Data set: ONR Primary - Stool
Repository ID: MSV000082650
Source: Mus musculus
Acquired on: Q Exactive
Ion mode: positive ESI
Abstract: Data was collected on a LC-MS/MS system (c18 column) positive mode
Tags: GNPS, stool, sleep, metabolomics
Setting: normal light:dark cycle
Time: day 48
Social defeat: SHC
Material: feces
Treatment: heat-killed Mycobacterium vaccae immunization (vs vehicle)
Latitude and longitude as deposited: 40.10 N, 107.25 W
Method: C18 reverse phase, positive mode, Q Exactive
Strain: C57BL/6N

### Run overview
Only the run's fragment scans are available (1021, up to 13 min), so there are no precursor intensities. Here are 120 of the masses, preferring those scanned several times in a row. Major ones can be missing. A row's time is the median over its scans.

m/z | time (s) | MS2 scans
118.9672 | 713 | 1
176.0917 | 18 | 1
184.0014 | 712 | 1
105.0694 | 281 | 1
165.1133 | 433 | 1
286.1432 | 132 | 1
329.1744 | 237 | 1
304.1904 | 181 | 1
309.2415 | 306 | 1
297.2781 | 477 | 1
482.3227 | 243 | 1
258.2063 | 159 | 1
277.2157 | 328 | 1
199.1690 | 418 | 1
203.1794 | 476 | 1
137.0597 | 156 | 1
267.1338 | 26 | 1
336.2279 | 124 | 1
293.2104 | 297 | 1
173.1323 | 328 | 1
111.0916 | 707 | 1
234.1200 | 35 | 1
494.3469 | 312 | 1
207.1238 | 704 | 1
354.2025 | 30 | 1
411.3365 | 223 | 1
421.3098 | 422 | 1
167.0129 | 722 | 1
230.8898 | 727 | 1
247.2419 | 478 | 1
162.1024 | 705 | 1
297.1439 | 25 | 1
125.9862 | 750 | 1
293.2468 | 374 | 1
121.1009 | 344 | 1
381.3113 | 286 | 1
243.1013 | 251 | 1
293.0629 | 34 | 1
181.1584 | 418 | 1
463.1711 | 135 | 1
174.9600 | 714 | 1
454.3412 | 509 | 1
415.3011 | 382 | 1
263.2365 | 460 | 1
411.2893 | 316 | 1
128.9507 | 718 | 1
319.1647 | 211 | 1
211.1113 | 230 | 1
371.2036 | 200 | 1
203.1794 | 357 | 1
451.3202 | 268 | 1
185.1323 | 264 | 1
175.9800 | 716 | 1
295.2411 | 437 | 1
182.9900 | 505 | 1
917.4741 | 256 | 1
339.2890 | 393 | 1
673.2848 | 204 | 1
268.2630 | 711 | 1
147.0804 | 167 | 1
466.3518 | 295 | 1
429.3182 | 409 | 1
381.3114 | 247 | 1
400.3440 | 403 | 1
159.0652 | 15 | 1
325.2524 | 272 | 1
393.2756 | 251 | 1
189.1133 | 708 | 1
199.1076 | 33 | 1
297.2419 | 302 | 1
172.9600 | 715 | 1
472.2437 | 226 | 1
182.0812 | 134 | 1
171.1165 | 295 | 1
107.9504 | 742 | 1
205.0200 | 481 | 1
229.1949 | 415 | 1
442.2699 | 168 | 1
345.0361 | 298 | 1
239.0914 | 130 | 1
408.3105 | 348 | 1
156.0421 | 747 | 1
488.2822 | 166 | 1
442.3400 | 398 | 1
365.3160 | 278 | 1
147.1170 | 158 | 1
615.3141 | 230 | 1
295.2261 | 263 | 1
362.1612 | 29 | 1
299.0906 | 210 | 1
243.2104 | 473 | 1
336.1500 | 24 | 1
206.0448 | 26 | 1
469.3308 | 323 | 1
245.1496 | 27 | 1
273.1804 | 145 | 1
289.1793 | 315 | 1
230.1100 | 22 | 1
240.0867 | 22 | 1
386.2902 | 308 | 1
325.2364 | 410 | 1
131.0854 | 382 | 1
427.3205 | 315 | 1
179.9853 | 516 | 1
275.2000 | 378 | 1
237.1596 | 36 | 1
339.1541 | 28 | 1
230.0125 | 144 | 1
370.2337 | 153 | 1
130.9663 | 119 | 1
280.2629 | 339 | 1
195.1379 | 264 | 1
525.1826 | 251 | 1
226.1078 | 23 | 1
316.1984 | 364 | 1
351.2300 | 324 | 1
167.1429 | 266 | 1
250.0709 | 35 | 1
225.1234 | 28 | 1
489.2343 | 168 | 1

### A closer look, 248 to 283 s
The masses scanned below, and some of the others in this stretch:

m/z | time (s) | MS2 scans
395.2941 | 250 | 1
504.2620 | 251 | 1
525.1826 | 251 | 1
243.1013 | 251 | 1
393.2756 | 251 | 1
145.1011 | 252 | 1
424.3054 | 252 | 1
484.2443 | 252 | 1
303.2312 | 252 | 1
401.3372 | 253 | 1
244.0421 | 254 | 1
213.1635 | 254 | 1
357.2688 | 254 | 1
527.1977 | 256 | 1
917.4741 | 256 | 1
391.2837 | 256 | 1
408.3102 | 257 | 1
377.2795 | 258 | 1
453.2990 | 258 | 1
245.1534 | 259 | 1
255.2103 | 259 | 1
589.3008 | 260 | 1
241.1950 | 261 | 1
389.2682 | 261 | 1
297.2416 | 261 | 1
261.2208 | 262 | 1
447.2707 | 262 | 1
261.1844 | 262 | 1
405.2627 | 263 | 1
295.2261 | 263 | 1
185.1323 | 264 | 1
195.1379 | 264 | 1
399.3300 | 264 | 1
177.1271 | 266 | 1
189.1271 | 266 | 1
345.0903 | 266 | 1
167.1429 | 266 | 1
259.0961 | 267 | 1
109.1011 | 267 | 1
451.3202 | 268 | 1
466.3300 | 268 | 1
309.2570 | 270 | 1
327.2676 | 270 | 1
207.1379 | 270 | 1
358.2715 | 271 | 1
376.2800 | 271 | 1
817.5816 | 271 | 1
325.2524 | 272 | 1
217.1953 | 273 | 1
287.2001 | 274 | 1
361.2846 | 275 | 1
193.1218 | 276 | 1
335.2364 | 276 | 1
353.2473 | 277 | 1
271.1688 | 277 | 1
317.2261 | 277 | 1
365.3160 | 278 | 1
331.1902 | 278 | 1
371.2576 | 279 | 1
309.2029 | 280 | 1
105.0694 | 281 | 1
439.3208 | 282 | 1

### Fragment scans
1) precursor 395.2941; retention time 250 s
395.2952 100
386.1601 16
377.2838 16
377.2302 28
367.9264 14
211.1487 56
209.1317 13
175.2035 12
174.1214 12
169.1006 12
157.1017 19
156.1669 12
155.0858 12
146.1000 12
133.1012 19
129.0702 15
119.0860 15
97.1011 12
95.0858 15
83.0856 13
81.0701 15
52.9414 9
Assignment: Tentative composition C27H39O2+.
Peak formulas, by exact mass: 81.0701 C6H9+; 83.0856 C6H11+; 95.0858 C7H11+; 97.1011 C7H13+; 119.0860 C9H11+; 129.0702 C10H9+; 133.1012 C10H13+; 155.0858 C12H11+; 157.1017 C12H13+; 169.1006 C13H13+; 209.1317 C16H17+ loss of C11H22O2; 211.1487 C16H19+ loss of C11H20O2; 377.2838 C27H37O+ loss of H2O; 395.2952 C27H39O2+ (precursor)
Chance of each structure: Cryptogenin, CC(CO)CCC(=O)C(C)C1C(=O)CC2C3CC=C4CC(O)CCC4(C)C3CCC21C as [M+H-2H2O]+ 0.10; C=C1C(=CC=C2CCCC3(C)C(C(C)C=CC=C(C)C)=CCC23)CC(O)CC1O as [M+H]+ 0.07; C=C1C(=CC=C2CCCC3(C)C2CCC3C(C)C=CC(=O)C2CC2)CCCC1O as [M+H]+ 0.07; C=C1C(=CC=C2CCCC3(C)C2CCC3C(C)C=CC=C2CC2)CC(O)CC1O as [M+H]+ 0.07; other 0.69

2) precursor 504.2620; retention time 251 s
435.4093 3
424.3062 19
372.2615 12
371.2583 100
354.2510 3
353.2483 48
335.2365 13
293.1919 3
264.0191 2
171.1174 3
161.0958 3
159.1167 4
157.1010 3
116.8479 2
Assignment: C24H42NO8S+; most likely C24H38O8S as [M+NH4]+. No structure assigned.

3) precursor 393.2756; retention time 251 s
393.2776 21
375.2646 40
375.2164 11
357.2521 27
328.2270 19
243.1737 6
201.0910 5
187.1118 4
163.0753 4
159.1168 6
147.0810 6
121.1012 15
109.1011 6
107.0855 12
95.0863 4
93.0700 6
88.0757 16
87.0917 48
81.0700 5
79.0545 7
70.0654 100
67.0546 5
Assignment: C22H37N2O4+; most likely C22H36N2O4 as [M+H]+. No structure assigned.
Peak formulas, by exact mass: 67.0546 C5H7+; 70.0654 C4H8N+; 79.0545 C6H7+; 81.0700 C6H9+; 87.0917 C4H11N2+; 88.0757 C4H10NO+; 93.0700 C7H9+; 107.0855 C8H11+; 109.1011 C8H13+; 121.1012 C9H13+; 147.0810 C10H11O+; 159.1168 C12H15+; 163.0753 C10H11O2+; 187.1118 C13H15O+; 201.0910 C13H13O2+; 243.1737 C17H23O+ loss of C5H14N2O3; 328.2270 C21H30NO2+; 375.2646 C22H35N2O3+ loss of H2O; 393.2776 C22H37N2O4+ (precursor)

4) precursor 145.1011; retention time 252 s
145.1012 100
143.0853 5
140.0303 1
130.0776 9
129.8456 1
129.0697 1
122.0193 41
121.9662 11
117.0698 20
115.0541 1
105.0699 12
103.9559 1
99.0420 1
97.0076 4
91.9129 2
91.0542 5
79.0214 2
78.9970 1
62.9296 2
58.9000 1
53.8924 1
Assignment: Ion formula C11H13+; adduct and structure open.

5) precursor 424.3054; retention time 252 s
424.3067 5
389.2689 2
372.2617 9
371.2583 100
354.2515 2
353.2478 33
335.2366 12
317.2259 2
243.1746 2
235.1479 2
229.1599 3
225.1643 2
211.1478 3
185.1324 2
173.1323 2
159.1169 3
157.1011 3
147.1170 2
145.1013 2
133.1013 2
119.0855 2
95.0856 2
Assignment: [M+NH4]+ of C24H38O5; probably 3-Dehydrocholic acid, CC(CCC(=O)O)C1CCC2C3C(O)CC4CC(=O)CCC4(C)C3CC(O)C12C or a near isomer. Class: Steroids and steroid derivatives.
Peak formulas, by exact mass: 335.2366 C24H31O+; 353.2478 C24H33O2+; 371.2583 C24H35O3+ loss of 2 H2O + NH3; 424.3067 C24H42NO5+ (precursor)
Chance of each structure for C24H38O5 [M+NH4]+: 3-Dehydrocholic acid, CC(CCC(=O)O)C1CCC2C3C(O)CC4CC(=O)CCC4(C)C3CC(O)C12C 0.39; other 0.61

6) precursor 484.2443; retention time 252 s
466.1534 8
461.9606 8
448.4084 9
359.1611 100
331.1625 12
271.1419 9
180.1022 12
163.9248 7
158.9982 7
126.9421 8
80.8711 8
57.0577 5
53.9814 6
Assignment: C26H34N3O6+; most likely C26H33N3O6 as [M+H]+. No structure assigned. This scan alone may not settle the call.
Peak formulas, by exact mass: 180.1022 C10H14NO2+; 359.1611 C19H23N2O5+ loss of C7H11NO

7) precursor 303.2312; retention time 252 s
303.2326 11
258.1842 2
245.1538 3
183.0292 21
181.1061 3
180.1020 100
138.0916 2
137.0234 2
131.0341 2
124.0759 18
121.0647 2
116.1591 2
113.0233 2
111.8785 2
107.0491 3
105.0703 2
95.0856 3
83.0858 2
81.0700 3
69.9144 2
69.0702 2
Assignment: Tentative composition C20H31O2+. This ion alone may not settle the call. Much of the strong signal is not assigned to this ion.

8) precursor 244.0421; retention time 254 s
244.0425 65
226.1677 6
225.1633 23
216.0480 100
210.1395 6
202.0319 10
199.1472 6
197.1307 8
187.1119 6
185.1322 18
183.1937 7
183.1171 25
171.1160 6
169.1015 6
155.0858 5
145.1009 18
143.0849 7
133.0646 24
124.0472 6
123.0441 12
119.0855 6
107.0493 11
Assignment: C13H10NO2S+; most likely C13H9NO2S as [M+H]+. No structure assigned. This scan alone may not settle the call.
Peak formulas, by exact mass: 107.0493 C7H7O+ loss of C6H3NOS; 123.0441 C7H7O2+ loss of C6H3NS; 202.0319 C11H8NOS+ loss of C2H2O; 216.0480 C12H10NOS+ loss of CO; 244.0425 C13H10NO2S+ (precursor)

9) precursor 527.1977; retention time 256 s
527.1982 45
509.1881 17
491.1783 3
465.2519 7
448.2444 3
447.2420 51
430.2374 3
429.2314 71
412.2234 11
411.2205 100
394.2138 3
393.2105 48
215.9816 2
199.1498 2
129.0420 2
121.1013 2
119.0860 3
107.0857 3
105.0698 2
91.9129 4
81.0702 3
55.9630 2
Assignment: Mass differences fit H2O to 509.1881, SO3 to 447.2420. Formula: undetermined. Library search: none.

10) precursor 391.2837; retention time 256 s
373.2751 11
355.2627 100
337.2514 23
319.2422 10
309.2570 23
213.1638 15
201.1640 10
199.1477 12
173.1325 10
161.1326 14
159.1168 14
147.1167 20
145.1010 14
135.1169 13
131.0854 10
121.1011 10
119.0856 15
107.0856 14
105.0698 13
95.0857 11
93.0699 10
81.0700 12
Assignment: C24H39O4+; most likely C24H38O4 as [M+H]+. No structure assigned. Class: Steroids and steroid derivatives.
Peak formulas, by exact mass: 81.0700 C6H9+; 93.0699 C7H9+; 95.0857 C7H11+; 105.0698 C8H9+; 107.0856 C8H11+; 119.0856 C9H11+; 121.1011 C9H13+; 131.0854 C10H11+; 135.1169 C10H15+; 145.1010 C11H13+; 147.1167 C11H15+; 159.1168 C12H15+; 161.1326 C12H17+; 173.1325 C13H17+; 199.1477 C15H19+ loss of C9H20O4; 201.1640 C15H21+ loss of C9H18O4; 213.1638 C16H21+ loss of C8H18O4; 309.2570 C23H33+; 319.2422 C24H31+; 337.2514 C24H33O+ loss of 3 H2O; 355.2627 C24H35O2+ loss of 2 H2O; 373.2751 C24H37O3+ loss of H2O

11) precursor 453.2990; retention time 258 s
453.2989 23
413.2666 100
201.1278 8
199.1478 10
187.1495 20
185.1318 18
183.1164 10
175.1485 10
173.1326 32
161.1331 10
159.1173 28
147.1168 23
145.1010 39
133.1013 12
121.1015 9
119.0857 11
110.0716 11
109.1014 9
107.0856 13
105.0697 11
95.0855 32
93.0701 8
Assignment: Tentative composition C29H41O4+. This scan alone may not settle the call.
Peak formulas, by exact mass: 93.0701 C7H9+; 95.0855 C7H11+; 105.0697 C8H9+; 107.0856 C8H11+; 109.1014 C8H13+; 119.0857 C9H11+; 121.1015 C9H13+; 133.1013 C10H13+; 145.1010 C11H13+; 147.1168 C11H15+; 159.1173 C12H15+; 161.1331 C12H17+; 173.1326 C13H17+; 175.1485 C13H19+; 183.1164 C14H15+; 185.1318 C14H17+; 199.1478 C15H19+; 201.1278 C14H17O+; 453.2989 C29H41O4+ (precursor)

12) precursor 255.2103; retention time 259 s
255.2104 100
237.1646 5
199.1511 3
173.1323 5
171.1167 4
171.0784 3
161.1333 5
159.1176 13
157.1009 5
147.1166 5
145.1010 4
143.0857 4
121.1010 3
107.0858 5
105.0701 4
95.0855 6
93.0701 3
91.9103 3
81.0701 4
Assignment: Ion formula C19H27+; adduct and structure open.
Peak formulas, by exact mass: 81.0701 C6H9+ loss of C13H18; 93.0701 C7H9+ loss of C12H18; 95.0855 C7H11+ loss of C12H16; 105.0701 C8H9+ loss of C11H18; 107.0858 C8H11+ loss of C11H16; 121.1010 C9H13+ loss of C10H14; 143.0857 C11H11+ loss of C8H16; 145.1010 C11H13+ loss of C8H14; 147.1166 C11H15+ loss of C8H12; 157.1009 C12H13+ loss of C7H14; 159.1176 C12H15+ loss of C7H12; 161.1333 C12H17+ loss of C7H10; 171.1167 C13H15+ loss of C6H12; 173.1323 C13H17+ loss of C6H10; 255.2104 C19H27+ (precursor)

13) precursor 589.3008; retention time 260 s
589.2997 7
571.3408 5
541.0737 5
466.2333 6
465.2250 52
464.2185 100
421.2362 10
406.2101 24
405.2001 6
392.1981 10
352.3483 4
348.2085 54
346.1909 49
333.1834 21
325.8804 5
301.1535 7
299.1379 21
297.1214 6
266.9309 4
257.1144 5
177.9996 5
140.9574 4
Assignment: C33H41N4O6+; most likely C33H40N4O6 as [M+H]+. No structure assigned. Class: Tetrapyrroles and derivatives.
Peak formulas, by exact mass: 299.1379 C17H19N2O3+; 301.1535 C17H21N2O3+; 333.1834 C21H23N3O+•; 346.1909 C22H24N3O+; 406.2101 C21H30N2O6+•; 464.2185 C26H30N3O5+ loss of C7H11NO; 465.2250 C26H31N3O5+•; 466.2333 C26H32N3O5+ loss of C7H9NO; 589.2997 C33H41N4O6+ (precursor)
Chance of each structure for C33H40N4O6 [M+H]+: CC=C1C(=CC2=NC(=Cc3[nH]c(CC4NC(=O)C(CC)=C4C)c(C)c3CCC(=O)O)C(CCC(=O)O)=C2C)NC(=O)C1C (in silico) 0.10; other 0.90

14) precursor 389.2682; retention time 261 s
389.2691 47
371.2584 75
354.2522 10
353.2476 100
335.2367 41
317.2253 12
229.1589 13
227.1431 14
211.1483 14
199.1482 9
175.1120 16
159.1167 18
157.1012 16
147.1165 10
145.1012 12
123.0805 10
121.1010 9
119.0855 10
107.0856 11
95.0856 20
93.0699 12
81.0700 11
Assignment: C24H37O4+; most likely C24H40O6 as [M+H-2H2O]+. No structure assigned. Class: Steroids and steroid derivatives.
Peak formulas, by exact mass: 81.0700 C6H9+; 93.0699 C7H9+; 95.0856 C7H11+; 107.0856 C8H11+; 119.0855 C9H11+; 121.1010 C9H13+; 123.0805 C8H11O+; 145.1012 C11H13+; 147.1165 C11H15+; 157.1012 C12H13+; 159.1167 C12H15+; 175.1120 C12H15O+; 199.1482 C15H19+ loss of C9H18O4; 211.1483 C16H19+ loss of C8H18O4; 227.1431 C16H19O+ loss of C8H18O3; 229.1589 C16H21O+ loss of C8H16O3; 317.2253 C24H29+; 335.2367 C24H31O+ loss of 3 H2O; 353.2476 C24H33O2+ loss of 2 H2O; 371.2584 C24H35O3+ loss of H2O; 389.2691 C24H37O4+ (precursor)
Chance of each structure: 3beta,7alpha,12alpha-Trihydroxychol-5-en-24-oic Acid, CC(CCC(=O)O)C1CCC2C3C(O)C=C4CC(O)CCC4(C)C3CC(O)C12C as [M+H-H2O]+ 0.11; CC(CCC(=O)O)C1CCC2C3C(O)C(O)C4CC(O)CCC4(C)C3CC(O)C12C as [M+H-2H2O]+ 0.05; CC(CCC(=O)O)C1CCC2C3C(=O)C(O)C4CC(O)CCC4(C)C3CCC12C as [M+H-H2O]+ 0.04; other 0.80

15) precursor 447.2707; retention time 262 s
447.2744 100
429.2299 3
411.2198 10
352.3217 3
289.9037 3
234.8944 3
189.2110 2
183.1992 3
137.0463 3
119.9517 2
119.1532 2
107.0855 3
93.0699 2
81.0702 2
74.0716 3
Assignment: Tentative composition C24H40NaO6+. This scan alone may not settle the call.

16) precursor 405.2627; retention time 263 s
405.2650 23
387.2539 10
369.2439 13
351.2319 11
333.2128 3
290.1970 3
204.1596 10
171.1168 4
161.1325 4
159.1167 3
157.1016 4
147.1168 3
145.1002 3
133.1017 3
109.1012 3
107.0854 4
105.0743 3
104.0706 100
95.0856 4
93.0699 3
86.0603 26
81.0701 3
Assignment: Ion formula C24H37O5+; adduct and structure open. This scan alone may not settle the call. Much of the strong signal is not assigned to this ion.

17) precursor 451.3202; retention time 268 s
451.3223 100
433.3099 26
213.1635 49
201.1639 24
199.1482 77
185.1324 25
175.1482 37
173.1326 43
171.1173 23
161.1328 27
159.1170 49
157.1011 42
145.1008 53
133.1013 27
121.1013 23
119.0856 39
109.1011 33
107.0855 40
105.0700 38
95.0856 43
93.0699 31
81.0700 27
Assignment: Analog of Betulonic acid (C=C(C)C1CCC2(C(=O)O)CCC3(C)C(CCC4C5(C)CCC(=O)C(C)(C)C5CCC43C)C12); mass difference -4.0313, -H4. Ion C30H43O3+, neutral C30H42O3. The scaffold is a hypothesis.
Peak formulas, by exact mass: 81.0700 C6H9+; 93.0699 C7H9+; 95.0856 C7H11+; 105.0700 C8H9+; 107.0855 C8H11+; 109.1011 C8H13+; 119.0856 C9H11+; 121.1013 C9H13+; 133.1013 C10H13+; 145.1008 C11H13+; 157.1011 C12H13+; 159.1170 C12H15+; 161.1328 C12H17+; 171.1173 C13H15+; 173.1326 C13H17+; 175.1482 C13H19+; 185.1324 C14H17+; 199.1482 C15H19+; 201.1639 C15H21+; 213.1635 C16H21+; 433.3099 C30H41O2+ loss of H2O; 451.3223 C30H43O3+ (precursor)

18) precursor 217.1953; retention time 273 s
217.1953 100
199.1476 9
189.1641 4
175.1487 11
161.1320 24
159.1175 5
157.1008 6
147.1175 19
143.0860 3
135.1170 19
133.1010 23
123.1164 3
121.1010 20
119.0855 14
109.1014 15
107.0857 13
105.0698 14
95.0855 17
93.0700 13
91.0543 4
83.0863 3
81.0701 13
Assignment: Ion formula C16H25+; adduct and structure open.
Peak formulas, by exact mass: 81.0701 C6H9+ loss of C10H16; 83.0863 C6H11+ loss of C10H14; 91.0543 C7H7+ loss of C9H18; 93.0700 C7H9+ loss of C9H16; 95.0855 C7H11+ loss of C9H14; 105.0698 C8H9+ loss of C8H16; 107.0857 C8H11+ loss of C8H14; 109.1014 C8H13+ loss of C8H12; 119.0855 C9H11+ loss of C7H14; 121.1010 C9H13+ loss of C7H12; 123.1164 C9H15+ loss of C7H10; 133.1010 C10H13+ loss of C6H12; 135.1170 C10H15+ loss of C6H10; 147.1175 C11H15+ loss of C5H10; 159.1175 C12H15+ loss of C4H10; 161.1320 C12H17+ loss of C4H8; 175.1487 C13H19+ loss of C3H6; 189.1641 C14H21+ loss of C2H4; 217.1953 C16H25+ (precursor)

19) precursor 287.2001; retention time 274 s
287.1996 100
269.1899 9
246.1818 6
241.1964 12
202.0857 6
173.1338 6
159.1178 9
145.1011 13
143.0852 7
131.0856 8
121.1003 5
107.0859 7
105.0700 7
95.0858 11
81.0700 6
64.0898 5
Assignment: Ion formula C19H27O2+; adduct and structure open.
Peak formulas, by exact mass: 81.0700 C6H9+; 95.0858 C7H11+ loss of C12H16O2; 105.0700 C8H9+ loss of C11H18O2; 107.0859 C8H11+ loss of C11H16O2; 121.1003 C9H13+ loss of C10H14O2; 131.0856 C10H11+ loss of C9H16O2; 143.0852 C11H11+ loss of C8H16O2; 145.1011 C11H13+ loss of C8H14O2; 159.1178 C12H15+ loss of C7H12O2; 269.1899 C19H25O+ loss of H2O; 287.1996 C19H27O2+ (precursor)
Chance of each structure: CC12CCC3C(CC=C4C(O)CCCC43CO)C1CCC2=O as [M+H-H2O]+ 0.06; CC12CCC(=O)CC1CCC1C2=CCC2(C)C(=O)CCC12 as [M+H]+ (in silico) 0.04; CC12CCC3C(CCC4CC(=O)CCC43C)C1=CCC2=O as [M+H]+ 0.03; other 0.87

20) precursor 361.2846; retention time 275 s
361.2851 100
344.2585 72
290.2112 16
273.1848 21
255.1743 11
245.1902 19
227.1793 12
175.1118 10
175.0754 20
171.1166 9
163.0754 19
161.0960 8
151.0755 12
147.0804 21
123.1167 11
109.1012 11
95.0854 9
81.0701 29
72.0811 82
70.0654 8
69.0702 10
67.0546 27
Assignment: Ion formula C22H37N2O2+; adduct and structure open.
Peak formulas, by exact mass: 67.0546 C5H7+; 69.0702 C5H9+; 70.0654 C4H8N+; 72.0811 C4H10N+; 81.0701 C6H9+; 95.0854 C7H11+; 109.1012 C8H13+; 123.1167 C9H15+; 147.0804 C10H11O+; 151.0755 C9H11O2+; 161.0960 C11H13O+; 163.0754 C10H11O2+ loss of C12H26N2; 171.1166 C13H15+ loss of C9H22N2O2; 175.0754 C11H11O2+ loss of C11H26N2; 175.1118 C12H15O+ loss of C10H22N2O; 227.1793 C17H23+ loss of C5H14N2O2; 245.1902 C17H25O+ loss of C5H12N2O; 273.1848 C18H25O2+ loss of C4H12N2; 290.2112 C18H28NO2+ loss of C4H9N; 344.2585 C22H34NO2+ loss of NH3; 361.2851 C22H37N2O2+ (precursor)

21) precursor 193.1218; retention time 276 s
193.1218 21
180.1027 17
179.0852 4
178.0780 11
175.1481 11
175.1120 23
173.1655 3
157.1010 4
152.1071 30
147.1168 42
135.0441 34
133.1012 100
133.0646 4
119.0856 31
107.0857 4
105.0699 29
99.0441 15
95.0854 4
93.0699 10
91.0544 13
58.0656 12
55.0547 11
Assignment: Ion formula C12H17O2+; adduct and structure open.
Peak formulas, by exact mass: 55.0547 C4H7+ loss of C8H10O2; 91.0544 C7H7+ loss of C5H10O2; 93.0699 C7H9+ loss of C5H8O2; 99.0441 C5H7O2+ loss of C7H10; 105.0699 C8H9+ loss of C4H8O2; 119.0856 C9H11+ loss of C3H6O2; 133.0646 C9H9O+ loss of C3H8O; 133.1012 C10H13+ loss of C2H4O2; 135.0441 C8H7O2+ loss of C4H10; 147.1168 C11H15+ loss of CH2O2; 175.1120 C12H15O+ loss of H2O; 193.1218 C12H17O2+ (precursor)

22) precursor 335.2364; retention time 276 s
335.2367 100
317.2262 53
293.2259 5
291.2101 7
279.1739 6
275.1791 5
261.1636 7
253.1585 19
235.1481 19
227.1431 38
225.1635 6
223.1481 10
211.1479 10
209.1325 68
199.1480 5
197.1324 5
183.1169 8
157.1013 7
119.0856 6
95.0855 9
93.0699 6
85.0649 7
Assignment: Tentative composition C24H31O+. May be an in-source fragment.
Peak formulas, by exact mass: 85.0649 C5H9O+; 93.0699 C7H9+; 95.0855 C7H11+; 119.0856 C9H11+; 157.1013 C12H13+ loss of C12H18O; 183.1169 C14H15+ loss of C10H16O; 197.1324 C15H17+ loss of C9H14O; 199.1480 C15H19+ loss of C9H12O; 209.1325 C16H17+ loss of C8H14O; 211.1479 C16H19+ loss of C8H12O; 223.1481 C17H19+ loss of C7H12O; 225.1635 C17H21+ loss of C7H10O; 227.1431 C16H19O+ loss of C8H12; 235.1481 C18H19+ loss of C6H12O; 253.1585 C18H21O+ loss of C6H10; 261.1636 C20H21+ loss of C4H10O; 275.1791 C21H23+ loss of C3H8O; 279.1739 C20H23O+ loss of C4H8; 291.2101 C22H27+ loss of C2H4O; 293.2259 C22H29+ loss of C2H2O; 317.2262 C24H29+ loss of H2O; 335.2367 C24H31O+ (precursor)

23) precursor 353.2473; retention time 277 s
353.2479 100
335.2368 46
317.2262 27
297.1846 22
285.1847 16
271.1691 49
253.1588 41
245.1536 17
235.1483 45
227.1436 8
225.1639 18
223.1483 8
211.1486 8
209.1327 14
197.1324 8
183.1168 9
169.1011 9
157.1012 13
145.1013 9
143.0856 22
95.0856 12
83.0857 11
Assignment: Ion formula C24H33O2+; adduct and structure open. Class: Steroids and steroid derivatives.
Peak formulas, by exact mass: 83.0857 C6H11+; 95.0856 C7H11+; 143.0856 C11H11+; 145.1013 C11H13+; 157.1012 C12H13+ loss of C12H20O2; 169.1011 C13H13+ loss of C11H20O2; 183.1168 C14H15+ loss of C10H18O2; 197.1324 C15H17+ loss of C9H16O2; 209.1327 C16H17+ loss of C8H16O2; 211.1486 C16H19+ loss of C8H14O2; 223.1483 C17H19+ loss of C7H14O2; 225.1639 C17H21+ loss of C7H12O2; 227.1436 C16H19O+ loss of C8H14O; 235.1483 C18H19+ loss of C6H14O2; 245.1536 C16H21O2+ loss of C8H12; 253.1588 C18H21O+ loss of C6H12O; 271.1691 C18H23O2+ loss of C6H10; 285.1847 C19H25O2+ loss of C5H8; 297.1846 C20H25O2+ loss of C4H8; 317.2262 C24H29+ loss of 2 H2O; 335.2368 C24H31O+ loss of H2O; 353.2479 C24H33O2+ (precursor)

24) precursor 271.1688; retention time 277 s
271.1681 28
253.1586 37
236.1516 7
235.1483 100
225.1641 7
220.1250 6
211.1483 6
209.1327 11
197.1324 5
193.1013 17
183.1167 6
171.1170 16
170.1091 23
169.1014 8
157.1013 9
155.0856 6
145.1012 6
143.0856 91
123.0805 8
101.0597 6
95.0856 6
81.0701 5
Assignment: Ion formula C18H23O2+; adduct and structure open.
Peak formulas, by exact mass: 81.0701 C6H9+ loss of C12H14O2; 95.0856 C7H11+ loss of C11H12O2; 101.0597 C5H9O2+ loss of C13H14; 123.0805 C8H11O+ loss of C10H12O; 143.0856 C11H11+ loss of C7H12O2; 145.1012 C11H13+ loss of C7H10O2; 155.0856 C12H11+ loss of C6H12O2; 157.1013 C12H13+ loss of C6H10O2; 169.1014 C13H13+ loss of C5H10O2; 170.1091 C13H14+•; 171.1170 C13H15+ loss of C5H8O2; 183.1167 C14H15+ loss of C4H8O2; 193.1013 C15H13+; 197.1324 C15H17+ loss of C3H6O2; 209.1327 C16H17+ loss of C2H6O2; 211.1483 C16H19+ loss of C2H4O2; 225.1641 C17H21+ loss of CH2O2; 235.1483 C18H19+ loss of 2 H2O; 253.1586 C18H21O+ loss of H2O; 271.1681 C18H23O2+ (precursor)

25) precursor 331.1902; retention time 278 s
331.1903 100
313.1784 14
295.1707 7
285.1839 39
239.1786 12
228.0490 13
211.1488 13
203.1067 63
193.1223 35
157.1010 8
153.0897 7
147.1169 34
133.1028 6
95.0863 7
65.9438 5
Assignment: Ion formula C20H27O4+; adduct and structure open.
Peak formulas, by exact mass: 95.0863 C7H11+; 147.1169 C11H15+ loss of C9H12O4; 157.1010 C12H13+ loss of C8H14O4; 193.1223 C12H17O2+ loss of C8H10O2; 203.1067 C13H15O2+ loss of C7H12O2; 211.1488 C16H19+ loss of C4H8O4; 239.1786 C18H23+ loss of C2H4O4; 285.1839 C19H25O2+ loss of CH2O2; 331.1903 C20H27O4+ (precursor)
Chance of each structure for C20H26O4 [M+H]+: CC(C(=O)O)c1ccc2c(c1)CCC1C(C)(C(=O)O)CCCC21C 0.22; 15-Hydroxy-7-oxodehydroabietic acid, CC(C)(O)c1ccc2c(c1)C(=O)CC1C(C)(C(=O)O)CCCC21C 0.05; other 0.73

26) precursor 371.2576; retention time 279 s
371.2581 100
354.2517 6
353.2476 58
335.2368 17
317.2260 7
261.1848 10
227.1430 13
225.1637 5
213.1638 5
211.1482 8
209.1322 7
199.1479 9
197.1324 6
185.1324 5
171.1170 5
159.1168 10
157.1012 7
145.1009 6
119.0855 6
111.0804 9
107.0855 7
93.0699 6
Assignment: Ion formula C24H35O3+; adduct and structure open.
Peak formulas, by exact mass: 93.0699 C7H9+; 107.0855 C8H11+; 111.0804 C7H11O+; 119.0855 C9H11+; 145.1009 C11H13+; 157.1012 C12H13+; 159.1168 C12H15+; 171.1170 C13H15+; 185.1324 C14H17+ loss of C10H18O3; 197.1324 C15H17+ loss of C9H18O3; 199.1479 C15H19+ loss of C9H16O3; 209.1322 C16H17+ loss of C8H18O3; 211.1482 C16H19+ loss of C8H16O3; 213.1638 C16H21+ loss of C8H14O3; 225.1637 C17H21+ loss of C7H14O3; 227.1430 C16H19O+ loss of C8H16O2; 261.1848 C17H25O2+ loss of C7H10O; 317.2260 C24H29+ loss of 3 H2O; 335.2368 C24H31O+ loss of 2 H2O; 353.2476 C24H33O2+ loss of H2O; 371.2581 C24H35O3+ (precursor)

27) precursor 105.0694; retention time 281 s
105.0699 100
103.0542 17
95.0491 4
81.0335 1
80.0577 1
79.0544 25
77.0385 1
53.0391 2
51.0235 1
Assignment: Ion formula C8H9+; adduct and structure open.
Peak formulas, by exact mass: 53.0391 C4H5+ loss of C4H4; 79.0544 C6H7+ loss of C2H2; 105.0699 C8H9+ (precursor)

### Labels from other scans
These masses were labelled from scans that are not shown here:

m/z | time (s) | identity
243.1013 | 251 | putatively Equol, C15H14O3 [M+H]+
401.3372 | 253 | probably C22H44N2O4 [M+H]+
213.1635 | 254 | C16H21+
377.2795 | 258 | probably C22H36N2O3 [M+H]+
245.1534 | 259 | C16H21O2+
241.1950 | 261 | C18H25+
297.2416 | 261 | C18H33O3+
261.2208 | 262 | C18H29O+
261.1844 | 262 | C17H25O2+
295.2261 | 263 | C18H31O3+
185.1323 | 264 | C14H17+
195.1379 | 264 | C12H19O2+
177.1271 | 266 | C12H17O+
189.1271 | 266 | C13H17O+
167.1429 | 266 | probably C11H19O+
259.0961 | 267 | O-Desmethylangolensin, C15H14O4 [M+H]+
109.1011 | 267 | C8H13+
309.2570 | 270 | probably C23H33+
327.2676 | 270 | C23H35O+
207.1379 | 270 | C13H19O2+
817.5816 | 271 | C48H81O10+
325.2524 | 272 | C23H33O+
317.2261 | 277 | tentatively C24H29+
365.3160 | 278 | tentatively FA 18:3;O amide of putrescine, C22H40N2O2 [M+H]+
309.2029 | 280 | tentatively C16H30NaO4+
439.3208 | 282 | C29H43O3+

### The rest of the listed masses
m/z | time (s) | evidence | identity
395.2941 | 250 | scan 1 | tentatively C27H39O2+
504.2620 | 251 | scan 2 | probably C24H38O8S [M+NH4]+
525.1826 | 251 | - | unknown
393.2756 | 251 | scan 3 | probably C22H36N2O4 [M+H]+
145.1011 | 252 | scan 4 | probably C11H13+
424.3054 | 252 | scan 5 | likely 3-Dehydrocholic acid or an isomer, C24H38O5 [M+NH4]+
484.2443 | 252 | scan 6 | probably C26H33N3O6 [M+H]+
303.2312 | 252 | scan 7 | tentatively C20H31O2+ (the spectrum may be mixed)
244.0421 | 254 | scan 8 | probably C13H9NO2S [M+H]+
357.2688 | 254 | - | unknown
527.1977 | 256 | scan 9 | unknown
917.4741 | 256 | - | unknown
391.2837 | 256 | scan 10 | probably C24H38O4 [M+H]+
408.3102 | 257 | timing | probably [M+NH4]+ of the molecule that gives 391.2837 (C24H38O4)
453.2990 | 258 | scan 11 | tentatively C29H41O4+
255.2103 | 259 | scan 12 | C19H27+
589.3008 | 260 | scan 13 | probably C33H40N4O6 [M+H]+
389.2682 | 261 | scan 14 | probably C24H40O6 [M+H-2H2O]+
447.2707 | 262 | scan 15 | tentatively C24H40NaO6+
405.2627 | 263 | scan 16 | probably C24H37O5+ (the spectrum may be mixed)
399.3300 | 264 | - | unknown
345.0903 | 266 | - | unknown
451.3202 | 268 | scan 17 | C30H43O3+
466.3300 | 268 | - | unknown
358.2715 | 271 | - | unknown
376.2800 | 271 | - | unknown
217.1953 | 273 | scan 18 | C16H25+
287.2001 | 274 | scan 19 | C19H27O2+
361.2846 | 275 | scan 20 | C22H37N2O2+
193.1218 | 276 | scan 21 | C12H17O2+
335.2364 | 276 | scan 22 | tentatively C24H31O+
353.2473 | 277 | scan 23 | C24H33O2+
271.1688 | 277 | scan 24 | C18H23O2+
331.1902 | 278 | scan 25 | C20H27O4+
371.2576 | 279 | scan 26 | C24H35O3+
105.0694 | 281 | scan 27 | C8H9+

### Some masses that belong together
- At 256 s, 2 masses probably come from one molecule, C24H38O4: 391.2837 [M+H]+ and 408.3102 [M+NH4]+.